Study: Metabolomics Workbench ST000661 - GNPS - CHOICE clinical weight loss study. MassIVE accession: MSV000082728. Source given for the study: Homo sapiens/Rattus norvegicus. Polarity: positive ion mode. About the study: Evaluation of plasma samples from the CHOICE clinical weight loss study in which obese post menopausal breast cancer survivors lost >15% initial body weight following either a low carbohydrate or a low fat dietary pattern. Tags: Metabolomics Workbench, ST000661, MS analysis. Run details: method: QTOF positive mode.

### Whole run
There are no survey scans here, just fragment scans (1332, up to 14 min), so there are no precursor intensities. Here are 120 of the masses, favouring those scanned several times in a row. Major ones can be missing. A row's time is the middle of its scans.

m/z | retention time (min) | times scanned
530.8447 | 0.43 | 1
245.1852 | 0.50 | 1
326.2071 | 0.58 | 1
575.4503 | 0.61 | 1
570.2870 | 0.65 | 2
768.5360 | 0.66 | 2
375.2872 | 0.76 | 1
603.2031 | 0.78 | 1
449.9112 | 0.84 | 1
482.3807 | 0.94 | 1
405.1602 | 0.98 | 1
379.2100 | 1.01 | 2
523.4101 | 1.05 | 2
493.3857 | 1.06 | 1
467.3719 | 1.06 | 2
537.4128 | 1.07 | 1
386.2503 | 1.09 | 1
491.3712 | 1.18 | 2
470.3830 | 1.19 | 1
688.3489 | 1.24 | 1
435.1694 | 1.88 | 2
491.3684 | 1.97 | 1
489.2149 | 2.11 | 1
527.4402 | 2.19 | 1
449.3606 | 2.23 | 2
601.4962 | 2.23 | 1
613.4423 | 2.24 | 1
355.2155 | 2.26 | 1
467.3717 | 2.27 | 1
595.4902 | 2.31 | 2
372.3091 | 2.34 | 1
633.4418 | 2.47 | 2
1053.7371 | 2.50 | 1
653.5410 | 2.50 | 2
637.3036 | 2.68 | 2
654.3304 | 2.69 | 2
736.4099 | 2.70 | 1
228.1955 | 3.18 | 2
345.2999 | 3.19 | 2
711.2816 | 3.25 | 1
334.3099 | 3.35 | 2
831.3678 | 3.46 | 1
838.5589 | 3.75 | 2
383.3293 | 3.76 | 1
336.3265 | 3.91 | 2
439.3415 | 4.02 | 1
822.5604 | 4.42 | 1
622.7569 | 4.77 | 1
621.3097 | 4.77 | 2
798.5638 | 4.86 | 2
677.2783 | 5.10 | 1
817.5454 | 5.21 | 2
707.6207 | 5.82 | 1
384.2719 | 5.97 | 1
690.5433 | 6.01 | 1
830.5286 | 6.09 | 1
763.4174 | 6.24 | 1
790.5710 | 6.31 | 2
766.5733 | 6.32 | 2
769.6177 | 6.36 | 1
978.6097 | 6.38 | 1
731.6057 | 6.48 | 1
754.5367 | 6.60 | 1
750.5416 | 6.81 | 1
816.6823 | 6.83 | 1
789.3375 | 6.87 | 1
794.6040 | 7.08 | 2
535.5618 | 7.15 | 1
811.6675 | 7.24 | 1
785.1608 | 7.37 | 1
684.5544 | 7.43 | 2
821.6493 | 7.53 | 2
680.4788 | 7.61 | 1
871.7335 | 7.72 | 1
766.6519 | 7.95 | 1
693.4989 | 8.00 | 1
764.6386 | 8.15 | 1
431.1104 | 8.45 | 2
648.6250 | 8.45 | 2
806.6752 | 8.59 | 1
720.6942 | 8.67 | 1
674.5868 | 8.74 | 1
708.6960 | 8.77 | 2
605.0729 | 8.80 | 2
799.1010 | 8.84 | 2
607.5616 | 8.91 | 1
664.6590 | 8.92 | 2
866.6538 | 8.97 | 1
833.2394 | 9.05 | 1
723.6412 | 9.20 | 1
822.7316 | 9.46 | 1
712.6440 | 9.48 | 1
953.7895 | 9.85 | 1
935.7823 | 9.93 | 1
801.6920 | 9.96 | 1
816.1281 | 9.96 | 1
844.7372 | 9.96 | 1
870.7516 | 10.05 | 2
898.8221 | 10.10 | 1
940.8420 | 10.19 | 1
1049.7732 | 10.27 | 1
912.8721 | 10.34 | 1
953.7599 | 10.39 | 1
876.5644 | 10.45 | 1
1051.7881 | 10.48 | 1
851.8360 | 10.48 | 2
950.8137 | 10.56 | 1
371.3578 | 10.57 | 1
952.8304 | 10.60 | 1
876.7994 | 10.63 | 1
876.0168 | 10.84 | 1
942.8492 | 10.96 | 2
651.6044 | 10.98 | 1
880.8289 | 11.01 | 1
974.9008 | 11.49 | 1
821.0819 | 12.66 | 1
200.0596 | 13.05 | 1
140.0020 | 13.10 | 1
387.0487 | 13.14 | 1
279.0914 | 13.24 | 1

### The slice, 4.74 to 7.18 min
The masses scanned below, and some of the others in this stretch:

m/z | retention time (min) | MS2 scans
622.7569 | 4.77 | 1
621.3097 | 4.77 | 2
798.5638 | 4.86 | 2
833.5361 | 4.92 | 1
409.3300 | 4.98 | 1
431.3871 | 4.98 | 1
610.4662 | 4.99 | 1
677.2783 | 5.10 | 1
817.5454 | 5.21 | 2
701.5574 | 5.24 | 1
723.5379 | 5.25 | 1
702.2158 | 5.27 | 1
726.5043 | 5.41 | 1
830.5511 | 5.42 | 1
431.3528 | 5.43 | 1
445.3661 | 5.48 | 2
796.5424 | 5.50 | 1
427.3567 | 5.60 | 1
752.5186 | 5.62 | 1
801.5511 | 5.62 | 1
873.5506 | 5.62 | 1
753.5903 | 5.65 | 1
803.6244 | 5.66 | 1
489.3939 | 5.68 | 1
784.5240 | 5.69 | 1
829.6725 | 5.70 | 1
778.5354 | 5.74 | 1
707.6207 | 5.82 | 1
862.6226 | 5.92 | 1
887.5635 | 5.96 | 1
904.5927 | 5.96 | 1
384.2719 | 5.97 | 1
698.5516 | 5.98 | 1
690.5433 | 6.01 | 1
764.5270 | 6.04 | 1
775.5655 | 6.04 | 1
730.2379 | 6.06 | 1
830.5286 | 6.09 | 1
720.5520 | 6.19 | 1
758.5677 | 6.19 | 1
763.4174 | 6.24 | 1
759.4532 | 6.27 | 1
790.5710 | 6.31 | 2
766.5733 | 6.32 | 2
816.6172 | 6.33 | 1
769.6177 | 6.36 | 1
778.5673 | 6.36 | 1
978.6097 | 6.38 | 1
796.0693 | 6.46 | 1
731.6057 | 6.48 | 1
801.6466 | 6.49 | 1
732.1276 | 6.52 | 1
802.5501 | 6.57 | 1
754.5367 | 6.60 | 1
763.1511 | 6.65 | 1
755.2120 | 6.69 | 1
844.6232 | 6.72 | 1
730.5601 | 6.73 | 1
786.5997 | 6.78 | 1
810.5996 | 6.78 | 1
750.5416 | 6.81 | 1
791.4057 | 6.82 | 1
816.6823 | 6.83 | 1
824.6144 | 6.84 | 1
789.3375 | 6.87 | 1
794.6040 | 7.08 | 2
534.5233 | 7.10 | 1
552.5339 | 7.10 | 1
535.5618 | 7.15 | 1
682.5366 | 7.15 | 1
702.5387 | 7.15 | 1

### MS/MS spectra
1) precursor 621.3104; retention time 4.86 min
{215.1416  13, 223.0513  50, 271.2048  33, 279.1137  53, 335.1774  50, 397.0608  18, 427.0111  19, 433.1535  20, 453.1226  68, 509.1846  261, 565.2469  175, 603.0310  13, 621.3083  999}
C33H51O7P2+; most likely C33H50O7P2 as [M+H]+. No structure assigned. Confidence 0.93. Likely class: Benzene and substituted derivatives.
Peak formulas, by exact mass: 223.0513 = C11H12O3P+; 271.2048 = C19H27O+; 335.1774 = C19H28O3P+; 397.0608 = C17H19O7P2+; 433.1535 = C19H31O7P2+; 453.1226 = C21H27O7P2+; 509.1846 = C25H35O7P2+; 565.2469 = C29H43O7P2+; 621.3083 = precursor

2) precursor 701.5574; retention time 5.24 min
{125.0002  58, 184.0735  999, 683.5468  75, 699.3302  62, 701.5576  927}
Level 3: SM 34:2;O2 | C39H77N2O6P | [M+H]+.
Peak formulas, by exact mass: 125.0002 = C2H6O4P+; 184.0735 = C5H15NO4P+; 683.5468 = C39H76N2O5P+; 701.5576 = precursor

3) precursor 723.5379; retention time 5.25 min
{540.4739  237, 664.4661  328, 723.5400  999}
Appears at about the same time as scan 2, and the two masses fit one molecule, C39H77N2O6P, as [M+H]+ there and [M+Na]+ here. A weak lead: SM 34:2;O2, C39H77N2O6P, [M+Na]+. Confidence 0.55.
Peak formulas, by exact mass: 540.4739 = C34H63NNaO2+; 664.4661 = C36H68NNaO6P+; 723.5400 = precursor

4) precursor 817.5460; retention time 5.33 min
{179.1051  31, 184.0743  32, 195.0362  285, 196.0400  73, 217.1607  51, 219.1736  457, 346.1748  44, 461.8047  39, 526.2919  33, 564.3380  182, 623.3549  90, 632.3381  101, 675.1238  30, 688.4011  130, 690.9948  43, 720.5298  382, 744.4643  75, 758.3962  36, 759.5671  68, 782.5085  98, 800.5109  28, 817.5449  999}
Best ion formula, uncertain: C48H73N4O7+. A better scan would help confirm this. Confidence 0.73.
Peak formulas, by exact mass: 219.1736 = C15H23O+; 346.1748 = C18H24N3O4+; 526.2919 = C29H40N3O6+; 623.3549 = C35H49N3O7+•; 720.5298 = C44H70N3O5+; 782.5085 = C48H68N3O6+; 817.5449 = precursor

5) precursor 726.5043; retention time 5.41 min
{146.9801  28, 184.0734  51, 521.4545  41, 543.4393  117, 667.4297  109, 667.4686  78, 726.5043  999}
Probably PC 30:1, C38H74NO8P, as [M+Na]+. A better scan would help confirm this. Confidence 0.87.
Peak formulas, by exact mass: 667.4297 = C35H65NaO8P+; 726.5043 = precursor

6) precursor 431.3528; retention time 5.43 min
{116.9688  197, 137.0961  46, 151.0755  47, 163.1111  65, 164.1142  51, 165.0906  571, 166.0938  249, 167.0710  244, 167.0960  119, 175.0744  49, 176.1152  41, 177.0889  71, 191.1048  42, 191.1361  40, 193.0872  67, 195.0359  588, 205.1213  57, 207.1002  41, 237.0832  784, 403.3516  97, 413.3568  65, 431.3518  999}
Best ion formula, uncertain: C28H47O3+. A better scan would help confirm this.

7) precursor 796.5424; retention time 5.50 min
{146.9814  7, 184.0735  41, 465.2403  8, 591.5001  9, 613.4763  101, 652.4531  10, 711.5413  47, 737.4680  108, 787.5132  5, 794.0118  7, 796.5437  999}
Ion formula C42H80NNaO9P+; adduct and structure open.

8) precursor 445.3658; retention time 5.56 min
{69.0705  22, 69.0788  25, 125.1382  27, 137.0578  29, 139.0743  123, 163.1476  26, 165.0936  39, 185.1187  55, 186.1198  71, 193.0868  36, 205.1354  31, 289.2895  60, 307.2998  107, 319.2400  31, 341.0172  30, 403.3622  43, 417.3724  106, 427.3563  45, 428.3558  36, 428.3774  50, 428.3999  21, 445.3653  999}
Best ion formula, uncertain: C29H49O3+. A better scan would help confirm this.

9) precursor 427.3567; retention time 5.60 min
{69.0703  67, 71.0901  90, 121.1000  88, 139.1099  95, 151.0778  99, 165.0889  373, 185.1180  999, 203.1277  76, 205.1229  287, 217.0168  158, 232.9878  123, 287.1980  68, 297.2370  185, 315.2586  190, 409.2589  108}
Best ion formula, uncertain: C29H47O2+. This ion alone may not settle the call.

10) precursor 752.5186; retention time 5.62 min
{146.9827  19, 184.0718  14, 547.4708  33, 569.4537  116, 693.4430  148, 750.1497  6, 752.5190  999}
Ion formula C40H76NNaO8P+; adduct and structure open. Confidence 0.99. Likely class: Glycerophospholipids.
Peak formulas, by exact mass: 146.9827 = C2H5NaO4P+; 752.5190 = precursor

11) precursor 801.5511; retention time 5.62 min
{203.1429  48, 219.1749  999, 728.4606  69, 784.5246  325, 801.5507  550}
Tentatively Irganox 3114, CC(C)(C)c1cc(Cn2c(=O)n(Cc3cc(C(C)(C)C)c(O)c(C(C)(C)C)c3)c(=O)n(Cc3cc(C(C)(C)C)c(O)c(C(C)(C)C)c3)c2=O)cc(C(C)(C)C)c1O (C48H69N3O6, [M+NH4]+). Confidence 0.66.
Peak formulas, by exact mass: 203.1429 = C14H19O+; 219.1749 = C15H23O+; 728.4606 = C44H62N3O6+; 784.5246 = C48H70N3O6+; 801.5507 = precursor
Possible structures for C48H69N3O6 [M+NH4]+ (probability): Irganox 3114, CC(C)(C)c1cc(Cn2c(=O)n(Cc3cc(C(C)(C)C)c(O)c(C(C)(C)C)c3)c(=O)n(Cc3cc(C(C)(C)C)c(O)c(C(C)(C)C)c3)c2=O)cc(C(C)(C)C)c1O: 66%; other: 34%

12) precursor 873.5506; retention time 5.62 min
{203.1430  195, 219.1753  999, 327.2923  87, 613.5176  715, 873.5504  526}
C46H82O13P+; most likely C46H81O13P as [M+H]+. No structure assigned. A better scan would help confirm this. Confidence 0.85.
Peak formulas, by exact mass: 203.1430 = C14H19O+; 219.1753 = C15H23O+; 613.5176 = C40H69O4+; 873.5504 = precursor

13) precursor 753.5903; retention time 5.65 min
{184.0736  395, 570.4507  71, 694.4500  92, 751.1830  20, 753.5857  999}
Candidate ion formulas, none certain: C43H82N2O6P+ 0.15.

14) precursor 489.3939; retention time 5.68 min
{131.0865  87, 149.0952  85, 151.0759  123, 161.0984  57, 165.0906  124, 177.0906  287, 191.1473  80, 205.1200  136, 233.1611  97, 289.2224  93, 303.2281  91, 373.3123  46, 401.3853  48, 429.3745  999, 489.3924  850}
Best ion formula, uncertain: C31H53O4+. A better scan would help confirm this. Confidence 0.85.
Peak formulas, by exact mass: 131.0865 = C10H11+; 151.0759 = C9H11O2+; 165.0906 = C10H13O2+; 177.0906 = C11H13O2+; 373.3123 = C25H41O2+; 429.3745 = C29H49O2+; 489.3924 = precursor

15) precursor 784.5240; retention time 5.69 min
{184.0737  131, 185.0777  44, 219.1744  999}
Elutes with scan 11, and together they fit one molecule, C48H69N3O6, as [M+NH4]+ there and [M+H]+ here. Tentatively Irganox 3114, CC(C)(C)c1cc(Cn2c(=O)n(Cc3cc(C(C)(C)C)c(O)c(C(C)(C)C)c3)c(=O)n(Cc3cc(C(C)(C)C)c(O)c(C(C)(C)C)c3)c2=O)cc(C(C)(C)C)c1O (C48H69N3O6, [M+H]+). Confidence 0.60. Likely class: Benzene and substituted derivatives.
Peak formulas, by exact mass: 219.1744 = C15H23O+
Possible structures for C48H69N3O6 [M+H]+ (probability): Irganox 3114, CC(C)(C)c1cc(Cn2c(=O)n(Cc3cc(C(C)(C)C)c(O)c(C(C)(C)C)c3)c(=O)n(Cc3cc(C(C)(C)C)c(O)c(C(C)(C)C)c3)c2=O)cc(C(C)(C)C)c1O: 60%; CC(C)(C)c1cc(Cn2c(=O)n(Cc3cc(C(C)(C)C)c(O)c(C(C)(C)C)c3)c(=O)n(Cc3ccc(C(C)(C)C)c(O)c3C(C)(C)C)c2=O)cc(C(C)(C)C)c1O: 3%; other: 37%

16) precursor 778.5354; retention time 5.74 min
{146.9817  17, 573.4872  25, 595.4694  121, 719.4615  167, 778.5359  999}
Best ion formula, uncertain: C42H78NNaO8P+. Confidence 0.51.
Peak formulas, by exact mass: 146.9817 = C2H5NaO4P+; 719.4615 = C39H69NaO8P+; 778.5359 = precursor

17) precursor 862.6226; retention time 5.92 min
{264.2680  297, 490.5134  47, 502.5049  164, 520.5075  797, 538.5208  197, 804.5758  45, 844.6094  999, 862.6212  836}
A weak lead: Hex2Cer 34:1;O2, C46H87NO13, [M+H]+. Confidence 0.66.
Peak formulas, by exact mass: 264.2680 = C18H34N+; 520.5075 = C34H66NO2+; 538.5208 = C34H68NO3+; 862.6212 = precursor

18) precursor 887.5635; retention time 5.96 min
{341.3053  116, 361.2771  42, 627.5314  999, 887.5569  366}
Ion formula C47H84O13P+; adduct and structure open. A better scan would help confirm this.

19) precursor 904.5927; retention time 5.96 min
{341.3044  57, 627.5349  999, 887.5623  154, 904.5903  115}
PI 38:4, C47H83O13P, [M+NH4]+; phosphatidylinositol by its class-specific fragments.
Peak formulas, by exact mass: 341.3044 = C21H41O3+; 627.5349 = C41H71O4+; 887.5623 = C47H84O13P+; 904.5903 = precursor

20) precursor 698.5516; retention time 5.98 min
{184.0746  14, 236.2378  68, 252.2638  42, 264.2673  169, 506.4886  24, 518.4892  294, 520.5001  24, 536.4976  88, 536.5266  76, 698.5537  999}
[M+H]+ of HexCer 34:2;O2, C40H75NO8 (rule-based lipid annotation).
Peak formulas, by exact mass: 236.2378 = C16H30N+; 536.4976 = C38H64O+•; 698.5537 = precursor

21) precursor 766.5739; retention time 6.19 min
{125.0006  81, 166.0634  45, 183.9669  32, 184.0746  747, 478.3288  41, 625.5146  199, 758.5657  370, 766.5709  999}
ether phosphatidylcholine; PC O-36:5; C44H80NO7P; [M+H]+.
Peak formulas, by exact mass: 125.0006 = C2H6O4P+; 166.0634 = C5H13NO3P+; 478.3288 = C24H49NO6P+; 625.5146 = C34H74O7P+; 766.5709 = precursor

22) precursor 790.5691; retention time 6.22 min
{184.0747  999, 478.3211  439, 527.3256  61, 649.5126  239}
Level 3: PC O-38:7 | C46H80NO7P | [M+H]+.
Peak formulas, by exact mass: 478.3211 = C28H47O4P+•

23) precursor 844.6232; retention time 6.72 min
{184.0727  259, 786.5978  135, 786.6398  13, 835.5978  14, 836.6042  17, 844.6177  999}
ether phosphatidylcholine; PC O-42:8; C50H86NO7P; [M+H]+.
Peak formulas, by exact mass: 184.0727 = C5H15NO4P+; 844.6177 = precursor

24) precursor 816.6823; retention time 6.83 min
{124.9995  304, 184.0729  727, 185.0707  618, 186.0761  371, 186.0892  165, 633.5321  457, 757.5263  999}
Lipid: PC O-39:1 (C47H94NO7P, [M+H]+).
Peak formulas, by exact mass: 124.9995 = C2H6O4P+; 184.0729 = C5H15NO4P+; 186.0761 = C8H12NO4+; 186.0892 = C5H17NO4P+

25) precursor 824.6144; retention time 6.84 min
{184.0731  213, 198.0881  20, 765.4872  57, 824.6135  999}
C47H87NO8P+; most likely C47H86NO8P as [M+H]+. No structure assigned. Confidence 0.98.
Peak formulas, by exact mass: 184.0731 = C5H15NO4P+; 198.0881 = C6H17NO4P+; 824.6135 = precursor

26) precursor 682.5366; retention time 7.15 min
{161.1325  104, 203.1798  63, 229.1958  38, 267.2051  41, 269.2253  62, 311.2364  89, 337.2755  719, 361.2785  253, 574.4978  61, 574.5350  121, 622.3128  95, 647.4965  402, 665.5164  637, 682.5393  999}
Ion formula C43H72NO5+; adduct and structure open. Confidence 1.00.
Peak formulas, by exact mass: 161.1325 = C12H17+; 203.1798 = C15H23+; 229.1958 = C17H25+; 269.2253 = C20H29+; 311.2364 = C22H31O+; 337.2755 = C21H37O3+; 361.2785 = C26H35N+•; 574.4978 = C40H64NO+; 574.5350 = C41H68N+; 665.5164 = C43H69O5+; 682.5393 = precursor

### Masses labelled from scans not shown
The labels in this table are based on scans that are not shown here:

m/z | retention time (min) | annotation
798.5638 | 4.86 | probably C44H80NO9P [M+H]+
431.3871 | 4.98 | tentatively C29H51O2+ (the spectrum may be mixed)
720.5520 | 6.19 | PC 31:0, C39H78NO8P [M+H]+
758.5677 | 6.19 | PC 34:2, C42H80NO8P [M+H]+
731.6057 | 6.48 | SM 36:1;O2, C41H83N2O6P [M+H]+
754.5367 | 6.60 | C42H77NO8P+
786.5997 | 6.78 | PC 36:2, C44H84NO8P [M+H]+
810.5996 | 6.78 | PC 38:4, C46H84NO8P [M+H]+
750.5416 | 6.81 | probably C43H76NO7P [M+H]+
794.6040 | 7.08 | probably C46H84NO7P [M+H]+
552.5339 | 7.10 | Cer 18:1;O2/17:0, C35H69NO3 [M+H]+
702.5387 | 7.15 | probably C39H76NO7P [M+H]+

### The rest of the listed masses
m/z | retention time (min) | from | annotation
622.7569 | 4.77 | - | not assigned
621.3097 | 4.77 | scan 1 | probably C33H50O7P2 [M+H]+
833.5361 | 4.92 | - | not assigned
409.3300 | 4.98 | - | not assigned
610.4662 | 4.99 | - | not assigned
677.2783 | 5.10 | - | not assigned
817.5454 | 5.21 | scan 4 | tentatively C48H73N4O7+
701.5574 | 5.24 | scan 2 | SM 34:2;O2, C39H77N2O6P [M+H]+
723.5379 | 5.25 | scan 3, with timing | probably [M+Na]+ of the molecule that gives 701.5574 (SM 34:2;O2)
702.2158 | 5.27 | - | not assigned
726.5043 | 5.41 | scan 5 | likely PC 30:1, C38H74NO8P [M+Na]+
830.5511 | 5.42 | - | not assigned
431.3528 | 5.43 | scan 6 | tentatively C28H47O3+
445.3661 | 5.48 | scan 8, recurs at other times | tentatively C29H49O3+ (perhaps background, or a peak's tail)
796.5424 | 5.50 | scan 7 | probably C42H80NNaO9P+
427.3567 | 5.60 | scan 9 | tentatively C29H47O2+
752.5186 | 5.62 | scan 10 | C40H76NNaO8P+
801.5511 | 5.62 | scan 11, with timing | probably [M+NH4]+ of the molecule that gives 784.5240 (tentatively Irganox 3114), usually a lab contaminant
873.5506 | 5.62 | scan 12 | probably C46H81O13P [M+H]+
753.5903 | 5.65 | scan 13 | not assigned
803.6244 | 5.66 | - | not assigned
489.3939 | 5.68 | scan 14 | tentatively C31H53O4+
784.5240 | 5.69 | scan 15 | tentatively Irganox 3114, C48H69N3O6 [M+H]+, usually a lab contaminant
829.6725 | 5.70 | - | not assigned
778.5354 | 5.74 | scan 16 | tentatively C42H78NNaO8P+
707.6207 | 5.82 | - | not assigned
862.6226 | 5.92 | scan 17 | tentatively Hex2Cer 34:1;O2, C46H87NO13 [M+H]+
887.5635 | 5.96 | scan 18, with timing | probably [M+H]+ of the molecule that gives 904.5927 (PI 38:4)
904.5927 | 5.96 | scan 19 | PI 38:4, C47H83O13P [M+NH4]+
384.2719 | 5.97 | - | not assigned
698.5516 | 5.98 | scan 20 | HexCer 34:2;O2, C40H75NO8 [M+H]+
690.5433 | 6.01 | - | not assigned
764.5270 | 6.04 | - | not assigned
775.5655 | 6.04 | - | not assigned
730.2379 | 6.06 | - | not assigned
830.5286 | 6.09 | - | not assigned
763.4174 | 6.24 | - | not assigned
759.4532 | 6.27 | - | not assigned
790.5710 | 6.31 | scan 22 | PC O-38:7, C46H80NO7P [M+H]+
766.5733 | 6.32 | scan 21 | PC O-36:5, C44H80NO7P [M+H]+
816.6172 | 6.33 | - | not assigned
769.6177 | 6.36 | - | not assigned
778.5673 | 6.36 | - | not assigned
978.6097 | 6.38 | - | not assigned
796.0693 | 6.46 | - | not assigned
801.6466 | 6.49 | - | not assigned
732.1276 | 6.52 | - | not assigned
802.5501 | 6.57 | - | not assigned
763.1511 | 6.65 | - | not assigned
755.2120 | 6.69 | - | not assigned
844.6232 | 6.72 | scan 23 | PC O-42:8, C50H86NO7P [M+H]+
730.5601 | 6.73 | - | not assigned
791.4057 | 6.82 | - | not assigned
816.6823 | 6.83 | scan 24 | PC O-39:1, C47H94NO7P [M+H]+
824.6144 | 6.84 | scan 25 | probably C47H86NO8P [M+H]+
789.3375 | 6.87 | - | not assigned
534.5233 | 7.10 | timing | probably [M+H-H2O]+ of the molecule that gives 552.5339 (Cer 18:1;O2/17:0)
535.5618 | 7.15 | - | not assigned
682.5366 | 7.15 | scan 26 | C43H72NO5+

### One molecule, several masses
- At 5.24 min, 2 masses probably come from one molecule, SM 34:2;O2 (C39H77N2O6P): 701.5574 [M+H]+ and 723.5379 [M+Na]+.
- At 5.69 min, 2 masses probably come from one molecule, tentatively Irganox 3114 (C48H69N3O6), usually a lab contaminant: 784.5240 [M+H]+ and 801.5511 [M+NH4]+.
- At 5.96 min, 2 masses probably come from one molecule, PI 38:4 (C47H83O13P): 904.5927 [M+NH4]+ and 887.5635 [M+H]+.
- At 7.10 min, 2 masses probably come from one molecule, Cer 18:1;O2/17:0 (C35H69NO3): 552.5339 [M+H]+ and 534.5233 [M+H-H2O]+.